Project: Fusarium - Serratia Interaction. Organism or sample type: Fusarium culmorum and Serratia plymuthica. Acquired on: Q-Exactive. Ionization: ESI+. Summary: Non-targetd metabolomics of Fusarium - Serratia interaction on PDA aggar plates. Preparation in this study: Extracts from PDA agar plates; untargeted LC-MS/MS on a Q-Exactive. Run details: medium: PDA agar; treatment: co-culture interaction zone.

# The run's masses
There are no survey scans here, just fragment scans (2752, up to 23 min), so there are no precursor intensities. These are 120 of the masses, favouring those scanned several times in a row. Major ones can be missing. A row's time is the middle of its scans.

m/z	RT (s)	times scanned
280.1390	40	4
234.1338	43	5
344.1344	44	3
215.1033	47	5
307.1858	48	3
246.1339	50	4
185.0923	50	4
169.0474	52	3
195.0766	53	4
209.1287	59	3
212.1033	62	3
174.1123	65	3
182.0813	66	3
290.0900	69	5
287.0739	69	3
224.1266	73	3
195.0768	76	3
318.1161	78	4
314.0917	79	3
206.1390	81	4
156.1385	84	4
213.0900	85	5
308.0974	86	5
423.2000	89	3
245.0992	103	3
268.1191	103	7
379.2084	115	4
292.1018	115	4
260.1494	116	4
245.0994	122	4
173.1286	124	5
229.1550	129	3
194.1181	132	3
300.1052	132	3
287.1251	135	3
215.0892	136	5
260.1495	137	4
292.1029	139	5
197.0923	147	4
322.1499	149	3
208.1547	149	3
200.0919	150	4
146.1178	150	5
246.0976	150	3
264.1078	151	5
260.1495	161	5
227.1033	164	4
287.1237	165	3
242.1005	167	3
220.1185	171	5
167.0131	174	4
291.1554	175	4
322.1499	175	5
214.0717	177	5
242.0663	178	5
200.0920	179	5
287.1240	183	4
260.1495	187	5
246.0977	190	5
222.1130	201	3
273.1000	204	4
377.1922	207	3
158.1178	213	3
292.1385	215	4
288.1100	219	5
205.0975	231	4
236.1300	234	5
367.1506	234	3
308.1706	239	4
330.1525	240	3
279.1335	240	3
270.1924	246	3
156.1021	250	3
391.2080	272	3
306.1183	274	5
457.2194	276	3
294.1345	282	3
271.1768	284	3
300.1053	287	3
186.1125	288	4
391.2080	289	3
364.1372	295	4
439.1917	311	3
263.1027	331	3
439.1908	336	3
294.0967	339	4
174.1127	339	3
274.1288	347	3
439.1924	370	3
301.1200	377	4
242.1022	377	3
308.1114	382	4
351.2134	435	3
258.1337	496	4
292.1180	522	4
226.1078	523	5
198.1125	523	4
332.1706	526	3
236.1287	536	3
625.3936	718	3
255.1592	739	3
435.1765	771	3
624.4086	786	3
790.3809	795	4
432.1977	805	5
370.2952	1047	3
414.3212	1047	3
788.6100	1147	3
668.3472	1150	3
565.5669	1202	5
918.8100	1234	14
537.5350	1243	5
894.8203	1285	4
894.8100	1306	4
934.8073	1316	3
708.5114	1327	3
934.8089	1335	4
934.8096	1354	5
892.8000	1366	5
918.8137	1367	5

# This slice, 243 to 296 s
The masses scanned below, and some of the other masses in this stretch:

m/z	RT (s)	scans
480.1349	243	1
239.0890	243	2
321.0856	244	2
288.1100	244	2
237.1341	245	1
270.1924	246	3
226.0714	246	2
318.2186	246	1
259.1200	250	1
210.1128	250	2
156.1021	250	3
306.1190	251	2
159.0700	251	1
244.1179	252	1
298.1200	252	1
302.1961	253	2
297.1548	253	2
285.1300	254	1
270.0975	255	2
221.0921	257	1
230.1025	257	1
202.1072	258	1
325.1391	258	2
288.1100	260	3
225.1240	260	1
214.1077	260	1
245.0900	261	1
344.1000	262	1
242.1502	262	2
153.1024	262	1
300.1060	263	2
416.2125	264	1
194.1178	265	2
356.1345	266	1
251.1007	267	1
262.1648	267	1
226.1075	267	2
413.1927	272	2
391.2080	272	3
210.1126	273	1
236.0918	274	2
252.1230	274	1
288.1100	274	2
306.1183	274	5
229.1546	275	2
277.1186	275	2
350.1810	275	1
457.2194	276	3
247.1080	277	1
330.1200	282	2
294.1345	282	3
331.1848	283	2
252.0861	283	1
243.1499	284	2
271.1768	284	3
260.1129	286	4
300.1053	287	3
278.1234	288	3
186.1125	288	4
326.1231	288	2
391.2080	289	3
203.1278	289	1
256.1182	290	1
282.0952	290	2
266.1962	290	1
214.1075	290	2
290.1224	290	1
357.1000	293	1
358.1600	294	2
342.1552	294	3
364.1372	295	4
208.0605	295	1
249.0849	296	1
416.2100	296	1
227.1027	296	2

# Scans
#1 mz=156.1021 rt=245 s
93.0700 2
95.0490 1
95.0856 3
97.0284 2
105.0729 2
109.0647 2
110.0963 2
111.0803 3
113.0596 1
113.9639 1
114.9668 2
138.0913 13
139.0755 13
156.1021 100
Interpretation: The ion is C8H14NO2+.

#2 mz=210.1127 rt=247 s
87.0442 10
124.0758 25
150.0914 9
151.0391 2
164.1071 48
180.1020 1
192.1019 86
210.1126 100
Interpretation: The ion is C11H16NO3+.

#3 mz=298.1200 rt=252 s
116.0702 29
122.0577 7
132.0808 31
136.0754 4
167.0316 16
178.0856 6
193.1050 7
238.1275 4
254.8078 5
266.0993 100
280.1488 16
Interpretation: Fragments with one fitting formula: 132.0808 C9H10N+, 116.0702 C5H10NO2+.

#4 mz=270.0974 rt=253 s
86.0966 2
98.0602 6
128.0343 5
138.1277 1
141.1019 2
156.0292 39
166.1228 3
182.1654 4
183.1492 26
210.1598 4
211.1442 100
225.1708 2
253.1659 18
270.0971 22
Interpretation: Tentative composition C12H16NO6+. Another ion of the same compound would help confirm this.

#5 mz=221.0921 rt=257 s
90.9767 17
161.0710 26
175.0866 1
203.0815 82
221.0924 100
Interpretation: C11H13N2O3+; most likely C11H12N2O3 as [M+H]+. No structure assigned.
Ranked candidates for C11H12N2O3 [M+H]+:
10% 3-(6-methoxy-1H-benzimidazol-2-yl)propanoic acid, COc1ccc2nc(CCC(=O)O)[nH]c2c1
90% not listed

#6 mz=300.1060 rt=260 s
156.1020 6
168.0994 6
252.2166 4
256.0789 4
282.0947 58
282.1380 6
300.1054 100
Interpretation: Tentative composition C11H19NNaO7+. Another ion of the same compound would help confirm this.

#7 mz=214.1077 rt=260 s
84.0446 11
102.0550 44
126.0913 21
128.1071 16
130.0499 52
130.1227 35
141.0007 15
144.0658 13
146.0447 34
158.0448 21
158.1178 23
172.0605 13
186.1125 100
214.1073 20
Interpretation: The ion is C10H16NO4+.

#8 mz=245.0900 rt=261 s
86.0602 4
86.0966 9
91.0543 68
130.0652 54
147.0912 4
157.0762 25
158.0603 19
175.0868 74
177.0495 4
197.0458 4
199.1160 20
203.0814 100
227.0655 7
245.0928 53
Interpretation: Candidate ion formulas, none certain: C11H14N2NaO3+, score 0.10. Fragments with one fitting formula: 130.0652 C9H8N+, 91.0543 C7H7+, 86.0966 C5H12N+.

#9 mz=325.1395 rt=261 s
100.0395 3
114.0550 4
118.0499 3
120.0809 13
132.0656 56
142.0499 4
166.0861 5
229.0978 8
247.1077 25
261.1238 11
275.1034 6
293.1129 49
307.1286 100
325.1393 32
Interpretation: C15H21N2O6+; most likely C15H20N2O6 as [M+H]+. No structure assigned. Class: Carboxylic acids and derivatives.
Ranked candidates for C15H20N2O6 [M+H]+:
16% COC(=O)CC(O)C(N)C(=O)NC(Cc1ccccc1)C(=O)O (in silico)
84% not listed

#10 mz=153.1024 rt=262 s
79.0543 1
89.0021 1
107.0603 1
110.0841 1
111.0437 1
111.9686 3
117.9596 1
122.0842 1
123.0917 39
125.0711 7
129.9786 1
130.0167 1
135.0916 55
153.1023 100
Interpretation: C8H13N2O+; most likely C8H12N2O as [M+H]+. No structure assigned.

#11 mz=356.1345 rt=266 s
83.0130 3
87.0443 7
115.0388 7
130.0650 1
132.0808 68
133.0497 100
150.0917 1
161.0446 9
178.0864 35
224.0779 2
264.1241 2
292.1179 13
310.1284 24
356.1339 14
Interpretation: The ion is C16H22NO8+.

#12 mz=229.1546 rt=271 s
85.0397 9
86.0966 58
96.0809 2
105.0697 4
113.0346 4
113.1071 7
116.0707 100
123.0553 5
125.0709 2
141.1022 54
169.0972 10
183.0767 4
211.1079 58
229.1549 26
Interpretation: C11H21N2O3+; most likely C11H20N2O3 as [M+H]+. No structure assigned. Class: Carboxylic acids and derivatives.

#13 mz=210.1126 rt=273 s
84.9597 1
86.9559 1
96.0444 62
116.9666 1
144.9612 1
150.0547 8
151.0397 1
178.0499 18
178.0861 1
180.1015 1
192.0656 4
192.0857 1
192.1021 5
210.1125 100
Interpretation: C11H16NO3+; most likely C11H15NO3 as [M+H]+. No structure assigned.
Ranked candidates for C11H15NO3 [M+H]+:
5% CCC(C)C(C(=O)O)n1ccccc1=O (in silico)
5% 4-methyl-2-(2-oxo-1-pyridinyl)pentanoic acid, CC(C)CC(C(=O)O)n1ccccc1=O
90% not listed

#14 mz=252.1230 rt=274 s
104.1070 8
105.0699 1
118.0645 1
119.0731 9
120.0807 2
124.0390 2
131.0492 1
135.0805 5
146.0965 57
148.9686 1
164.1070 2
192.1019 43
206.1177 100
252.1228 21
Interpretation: C13H18NO4+; most likely C13H17NO4 as [M+H]+. No structure assigned.
Ranked candidates for C13H17NO4 [M+H]+:
10% COC(=O)C(C)NC(Cc1ccccc1)C(=O)O (in silico)
8% 1-methyl hydrogen 3-phenyl-2(s),2'(s)-iminodipropionate, COC(=O)C(Cc1ccccc1)NC(C)C(=O)O
4% CC(CC(=O)O)NC(Cc1ccccc1)C(=O)O (in silico)
78% not listed

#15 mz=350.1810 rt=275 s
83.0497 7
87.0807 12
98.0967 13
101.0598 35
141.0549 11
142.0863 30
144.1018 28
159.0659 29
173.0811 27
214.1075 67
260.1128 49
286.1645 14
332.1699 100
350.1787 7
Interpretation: C15H28NO8+; most likely C15H27NO8 as [M+H]+. No structure assigned.

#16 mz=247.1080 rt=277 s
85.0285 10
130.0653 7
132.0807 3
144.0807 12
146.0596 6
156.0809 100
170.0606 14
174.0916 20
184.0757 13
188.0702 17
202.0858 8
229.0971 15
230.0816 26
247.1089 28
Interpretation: C13H15N2O3+; most likely C13H14N2O3 as [M+H]+. No structure assigned.
Ranked candidates for C13H14N2O3 [M+H]+:
43% O=C(O)C1Cc2c([nH]c3ccccc23)C(CO)N1
4% 2-amino-5-(1H-indol-3-yl)-4-oxopentanoic acid, NC(CC(=O)Cc1c[nH]c2ccccc12)C(=O)O
53% not listed

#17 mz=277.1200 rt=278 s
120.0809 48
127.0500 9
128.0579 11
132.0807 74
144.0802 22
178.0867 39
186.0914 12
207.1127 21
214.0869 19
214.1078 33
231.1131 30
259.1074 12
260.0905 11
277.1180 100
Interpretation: C14H17N2O4+; most likely C14H16N2O4 as [M+H]+. No structure assigned.

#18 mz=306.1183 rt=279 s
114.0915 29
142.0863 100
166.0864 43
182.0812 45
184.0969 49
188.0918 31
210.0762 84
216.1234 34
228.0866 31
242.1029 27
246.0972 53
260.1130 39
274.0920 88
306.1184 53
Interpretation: The ion is C12H20NO8+. Class: Carboxylic acids and derivatives.

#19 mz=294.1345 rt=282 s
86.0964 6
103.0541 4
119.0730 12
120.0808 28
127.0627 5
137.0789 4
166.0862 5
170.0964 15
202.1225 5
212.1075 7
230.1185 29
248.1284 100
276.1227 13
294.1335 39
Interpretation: C15H20NO5+; most likely C15H19NO5 as [M+H]+. No structure assigned. Class: Carboxylic acids and derivatives.

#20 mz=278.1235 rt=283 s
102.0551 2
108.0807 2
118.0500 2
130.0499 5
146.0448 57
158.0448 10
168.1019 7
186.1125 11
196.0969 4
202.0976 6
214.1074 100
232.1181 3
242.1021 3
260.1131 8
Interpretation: C11H20NO7+; most likely C11H19NO7 as [M+H]+. No structure assigned.
Ranked candidates for C11H19NO7 [M+H]+:
13% CC(C)CC(NC(C(=O)O)C(O)CC(=O)O)C(=O)O (in silico)
6% CC(C)CC(NC(CC(O)C(=O)O)C(=O)O)C(=O)O (in silico)
81% not listed

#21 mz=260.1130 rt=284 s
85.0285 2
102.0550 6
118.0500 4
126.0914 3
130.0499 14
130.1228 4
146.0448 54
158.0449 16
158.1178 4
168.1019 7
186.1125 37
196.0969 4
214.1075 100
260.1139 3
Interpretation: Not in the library, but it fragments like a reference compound (CC(NC(CC(=O)O)C(=O)O)C(=O)O) offset by +54.0470 = +C4H6. Likely C11H17NO6, observed as [M+H]+. The formula is firmer than the structure.

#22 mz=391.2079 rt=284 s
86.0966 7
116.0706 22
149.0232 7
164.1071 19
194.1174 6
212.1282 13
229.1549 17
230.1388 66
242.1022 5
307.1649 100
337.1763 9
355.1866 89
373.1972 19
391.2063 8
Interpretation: C17H31N2O8+; most likely C17H30N2O8 as [M+H]+. No structure assigned. Class: Carboxylic acids and derivatives.
Ranked candidates for C17H30N2O8 [M+H]+:
15% CC(C)CC(NCC(=O)C(O)C(O)C(O)CO)C(=O)N1CCCC1C(=O)O (in silico)
85% not listed

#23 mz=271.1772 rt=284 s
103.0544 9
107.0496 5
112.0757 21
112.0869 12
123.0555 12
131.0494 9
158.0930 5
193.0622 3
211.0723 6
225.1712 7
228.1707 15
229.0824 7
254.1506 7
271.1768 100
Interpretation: Tentative composition C12H23N4O3+.

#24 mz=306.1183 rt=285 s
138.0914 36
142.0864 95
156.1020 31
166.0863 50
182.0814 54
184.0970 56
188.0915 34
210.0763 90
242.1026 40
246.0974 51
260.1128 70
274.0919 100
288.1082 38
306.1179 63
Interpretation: The ion is C12H20NO8+. Class: Carboxylic acids and derivatives.

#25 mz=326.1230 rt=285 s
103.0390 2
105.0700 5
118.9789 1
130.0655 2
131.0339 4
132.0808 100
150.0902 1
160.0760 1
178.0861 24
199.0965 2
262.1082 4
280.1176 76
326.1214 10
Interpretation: C15H20NO7+; most likely C15H19NO7 as [M+H]+. No structure assigned. Class: Carboxylic acids and derivatives.

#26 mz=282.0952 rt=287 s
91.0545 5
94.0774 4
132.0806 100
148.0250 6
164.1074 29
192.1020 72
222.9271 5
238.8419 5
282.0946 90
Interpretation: C11H17NNaO6+; most likely C11H17NO6 as [M+Na]+. No structure assigned. Class: Carboxylic acids and derivatives. Another ion of the same compound would help confirm this.

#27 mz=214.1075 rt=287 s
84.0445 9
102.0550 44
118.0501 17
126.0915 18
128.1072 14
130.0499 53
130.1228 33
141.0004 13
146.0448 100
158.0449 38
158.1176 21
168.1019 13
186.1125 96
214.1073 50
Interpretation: The ion is C10H16NO4+.

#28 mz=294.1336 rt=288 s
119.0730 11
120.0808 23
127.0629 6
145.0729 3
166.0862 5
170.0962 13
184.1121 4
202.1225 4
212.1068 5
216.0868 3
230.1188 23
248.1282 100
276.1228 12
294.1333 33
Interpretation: C15H20NO5+; most likely C15H19NO5 as [M+H]+. No structure assigned. Class: Carboxylic acids and derivatives.

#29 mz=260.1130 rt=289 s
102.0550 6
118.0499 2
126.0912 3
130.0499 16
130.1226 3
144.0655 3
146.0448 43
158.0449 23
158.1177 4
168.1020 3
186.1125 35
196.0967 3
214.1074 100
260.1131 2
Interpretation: C11H18NO6+; most likely C11H17NO6 as [M+H]+. No structure assigned. Class: Carboxylic acids and derivatives.
Ranked candidates for C11H17NO6 [M+H]+:
6% CC(C)CC(C(=O)O)N1C(=O)COCC1C(=O)O (in silico)
4% COC(=O)C1OC1C(=O)NC(CC(C)C)C(=O)O
90% not listed

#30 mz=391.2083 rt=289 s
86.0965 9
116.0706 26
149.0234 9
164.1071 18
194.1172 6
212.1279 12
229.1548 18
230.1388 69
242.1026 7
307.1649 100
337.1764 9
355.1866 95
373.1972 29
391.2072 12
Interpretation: C17H31N2O8+; most likely C17H30N2O8 as [M+H]+. No structure assigned. Class: Carboxylic acids and derivatives.
Ranked candidates for C17H30N2O8 [M+H]+:
15% CC(C)CC(NCC(=O)C(O)C(O)C(O)CO)C(=O)N1CCCC1C(=O)O (in silico)
85% not listed

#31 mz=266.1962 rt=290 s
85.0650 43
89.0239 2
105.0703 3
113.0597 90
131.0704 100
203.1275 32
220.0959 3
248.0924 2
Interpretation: C12H28NO5+; most likely C12H24O5 as [M+NH4]+. No structure assigned.

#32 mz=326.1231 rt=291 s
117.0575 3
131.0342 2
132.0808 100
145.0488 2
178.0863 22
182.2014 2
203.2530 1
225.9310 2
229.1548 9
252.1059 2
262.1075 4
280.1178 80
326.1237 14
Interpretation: C15H20NO7+; most likely C15H19NO7 as [M+H]+. No structure assigned. Class: Carboxylic acids and derivatives.

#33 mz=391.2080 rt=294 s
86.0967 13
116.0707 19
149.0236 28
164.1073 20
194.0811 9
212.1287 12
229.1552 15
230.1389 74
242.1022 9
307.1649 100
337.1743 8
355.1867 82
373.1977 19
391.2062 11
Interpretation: C17H31N2O8+; most likely C17H30N2O8 as [M+H]+. No structure assigned. Class: Carboxylic acids and derivatives.
Ranked candidates for C17H30N2O8 [M+H]+:
15% CC(C)CC(NCC(=O)C(O)C(O)C(O)CO)C(=O)N1CCCC1C(=O)O (in silico)
85% not listed

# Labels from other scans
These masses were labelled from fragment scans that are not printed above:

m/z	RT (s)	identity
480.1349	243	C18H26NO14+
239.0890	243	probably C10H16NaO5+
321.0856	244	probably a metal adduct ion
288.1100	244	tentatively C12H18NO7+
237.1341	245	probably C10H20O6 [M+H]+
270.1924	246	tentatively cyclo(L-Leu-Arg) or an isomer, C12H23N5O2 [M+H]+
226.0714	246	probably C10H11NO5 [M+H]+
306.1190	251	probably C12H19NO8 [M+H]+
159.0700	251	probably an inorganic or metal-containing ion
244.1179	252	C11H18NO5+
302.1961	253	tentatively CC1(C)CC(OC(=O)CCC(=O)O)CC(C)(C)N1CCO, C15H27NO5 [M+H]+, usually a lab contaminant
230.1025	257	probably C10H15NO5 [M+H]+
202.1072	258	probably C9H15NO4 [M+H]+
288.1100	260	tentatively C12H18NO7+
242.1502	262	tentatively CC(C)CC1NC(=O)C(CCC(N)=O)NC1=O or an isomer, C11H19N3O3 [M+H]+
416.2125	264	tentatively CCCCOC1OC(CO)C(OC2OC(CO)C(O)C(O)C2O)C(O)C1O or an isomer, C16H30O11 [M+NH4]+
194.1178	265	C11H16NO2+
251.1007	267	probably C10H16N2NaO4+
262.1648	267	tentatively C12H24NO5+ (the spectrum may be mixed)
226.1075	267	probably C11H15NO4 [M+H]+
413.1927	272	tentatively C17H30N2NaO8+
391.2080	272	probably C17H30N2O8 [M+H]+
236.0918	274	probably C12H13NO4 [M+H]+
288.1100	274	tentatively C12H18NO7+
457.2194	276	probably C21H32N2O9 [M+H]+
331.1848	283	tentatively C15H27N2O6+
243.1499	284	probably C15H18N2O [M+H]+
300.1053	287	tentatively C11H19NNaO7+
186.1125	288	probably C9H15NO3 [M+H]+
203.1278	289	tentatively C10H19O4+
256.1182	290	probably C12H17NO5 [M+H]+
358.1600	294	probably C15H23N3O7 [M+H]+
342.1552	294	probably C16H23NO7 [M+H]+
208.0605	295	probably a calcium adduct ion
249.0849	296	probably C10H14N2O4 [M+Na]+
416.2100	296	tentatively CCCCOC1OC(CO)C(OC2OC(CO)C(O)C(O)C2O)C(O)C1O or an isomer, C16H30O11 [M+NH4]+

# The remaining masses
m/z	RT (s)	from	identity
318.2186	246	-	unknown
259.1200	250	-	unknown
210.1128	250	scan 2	C11H16NO3+
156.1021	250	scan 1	C8H14NO2+
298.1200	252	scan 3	unknown
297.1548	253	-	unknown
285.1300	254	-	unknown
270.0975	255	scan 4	tentatively C12H16NO6+
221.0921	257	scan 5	probably C11H12N2O3 [M+H]+
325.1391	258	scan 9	probably C15H20N2O6 [M+H]+
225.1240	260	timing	probably [M+H-NH3]+ of the molecule that gives 242.1502 (tentatively CC(C)CC1NC(=O)C(CCC(N)=O)NC1=O or an isomer)
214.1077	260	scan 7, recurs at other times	C10H16NO4+ (perhaps background, or a peak's tail)
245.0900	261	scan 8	unknown
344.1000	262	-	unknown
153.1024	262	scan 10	probably C8H12N2O [M+H]+
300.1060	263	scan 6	tentatively C11H19NNaO7+
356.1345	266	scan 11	C16H22NO8+
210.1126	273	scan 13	probably C11H15NO3 [M+H]+
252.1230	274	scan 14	probably C13H17NO4 [M+H]+
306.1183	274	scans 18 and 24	C12H20NO8+
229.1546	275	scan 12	probably C11H20N2O3 [M+H]+
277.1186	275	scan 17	probably C14H16N2O4 [M+H]+
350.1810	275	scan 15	probably C15H27NO8 [M+H]+
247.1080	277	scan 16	probably C13H14N2O3 [M+H]+
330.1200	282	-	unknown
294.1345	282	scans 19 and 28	probably C15H19NO5 [M+H]+
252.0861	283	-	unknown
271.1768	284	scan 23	tentatively C12H23N4O3+
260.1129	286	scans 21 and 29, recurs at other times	probably C11H17NO6 [M+H]+ (perhaps background, or a peak's tail)
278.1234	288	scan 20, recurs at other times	probably C11H19NO7 [M+H]+ (perhaps background, or a peak's tail)
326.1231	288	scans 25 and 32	probably C15H19NO7 [M+H]+
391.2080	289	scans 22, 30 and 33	probably C17H30N2O8 [M+H]+
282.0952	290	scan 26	probably C11H17NO6 [M+Na]+
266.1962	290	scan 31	probably C12H24O5 [M+NH4]+
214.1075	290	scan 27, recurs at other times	C10H16NO4+ (perhaps background, or a peak's tail)
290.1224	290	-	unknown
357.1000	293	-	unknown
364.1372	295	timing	probably [M+Na]+ of the molecule that gives 342.1552 (C16H23NO7)
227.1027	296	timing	probably [M+H]+ of the molecule that gives 249.0849 (C10H14N2O4)

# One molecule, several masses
- At 262 s, 2 masses probably come from one molecule, tentatively CC(C)CC1NC(=O)C(CCC(N)=O)NC1=O or an isomer (C11H19N3O3): 242.1502 [M+H]+ and 225.1240 [M+H-NH3]+.
- At 294 s, 2 masses probably come from one molecule, C16H23NO7: 342.1552 [M+H]+ and 364.1372 [M+Na]+.
- At 296 s, 2 masses probably come from one molecule, C10H14N2O4: 249.0849 [M+Na]+ and 227.1027 [M+H]+.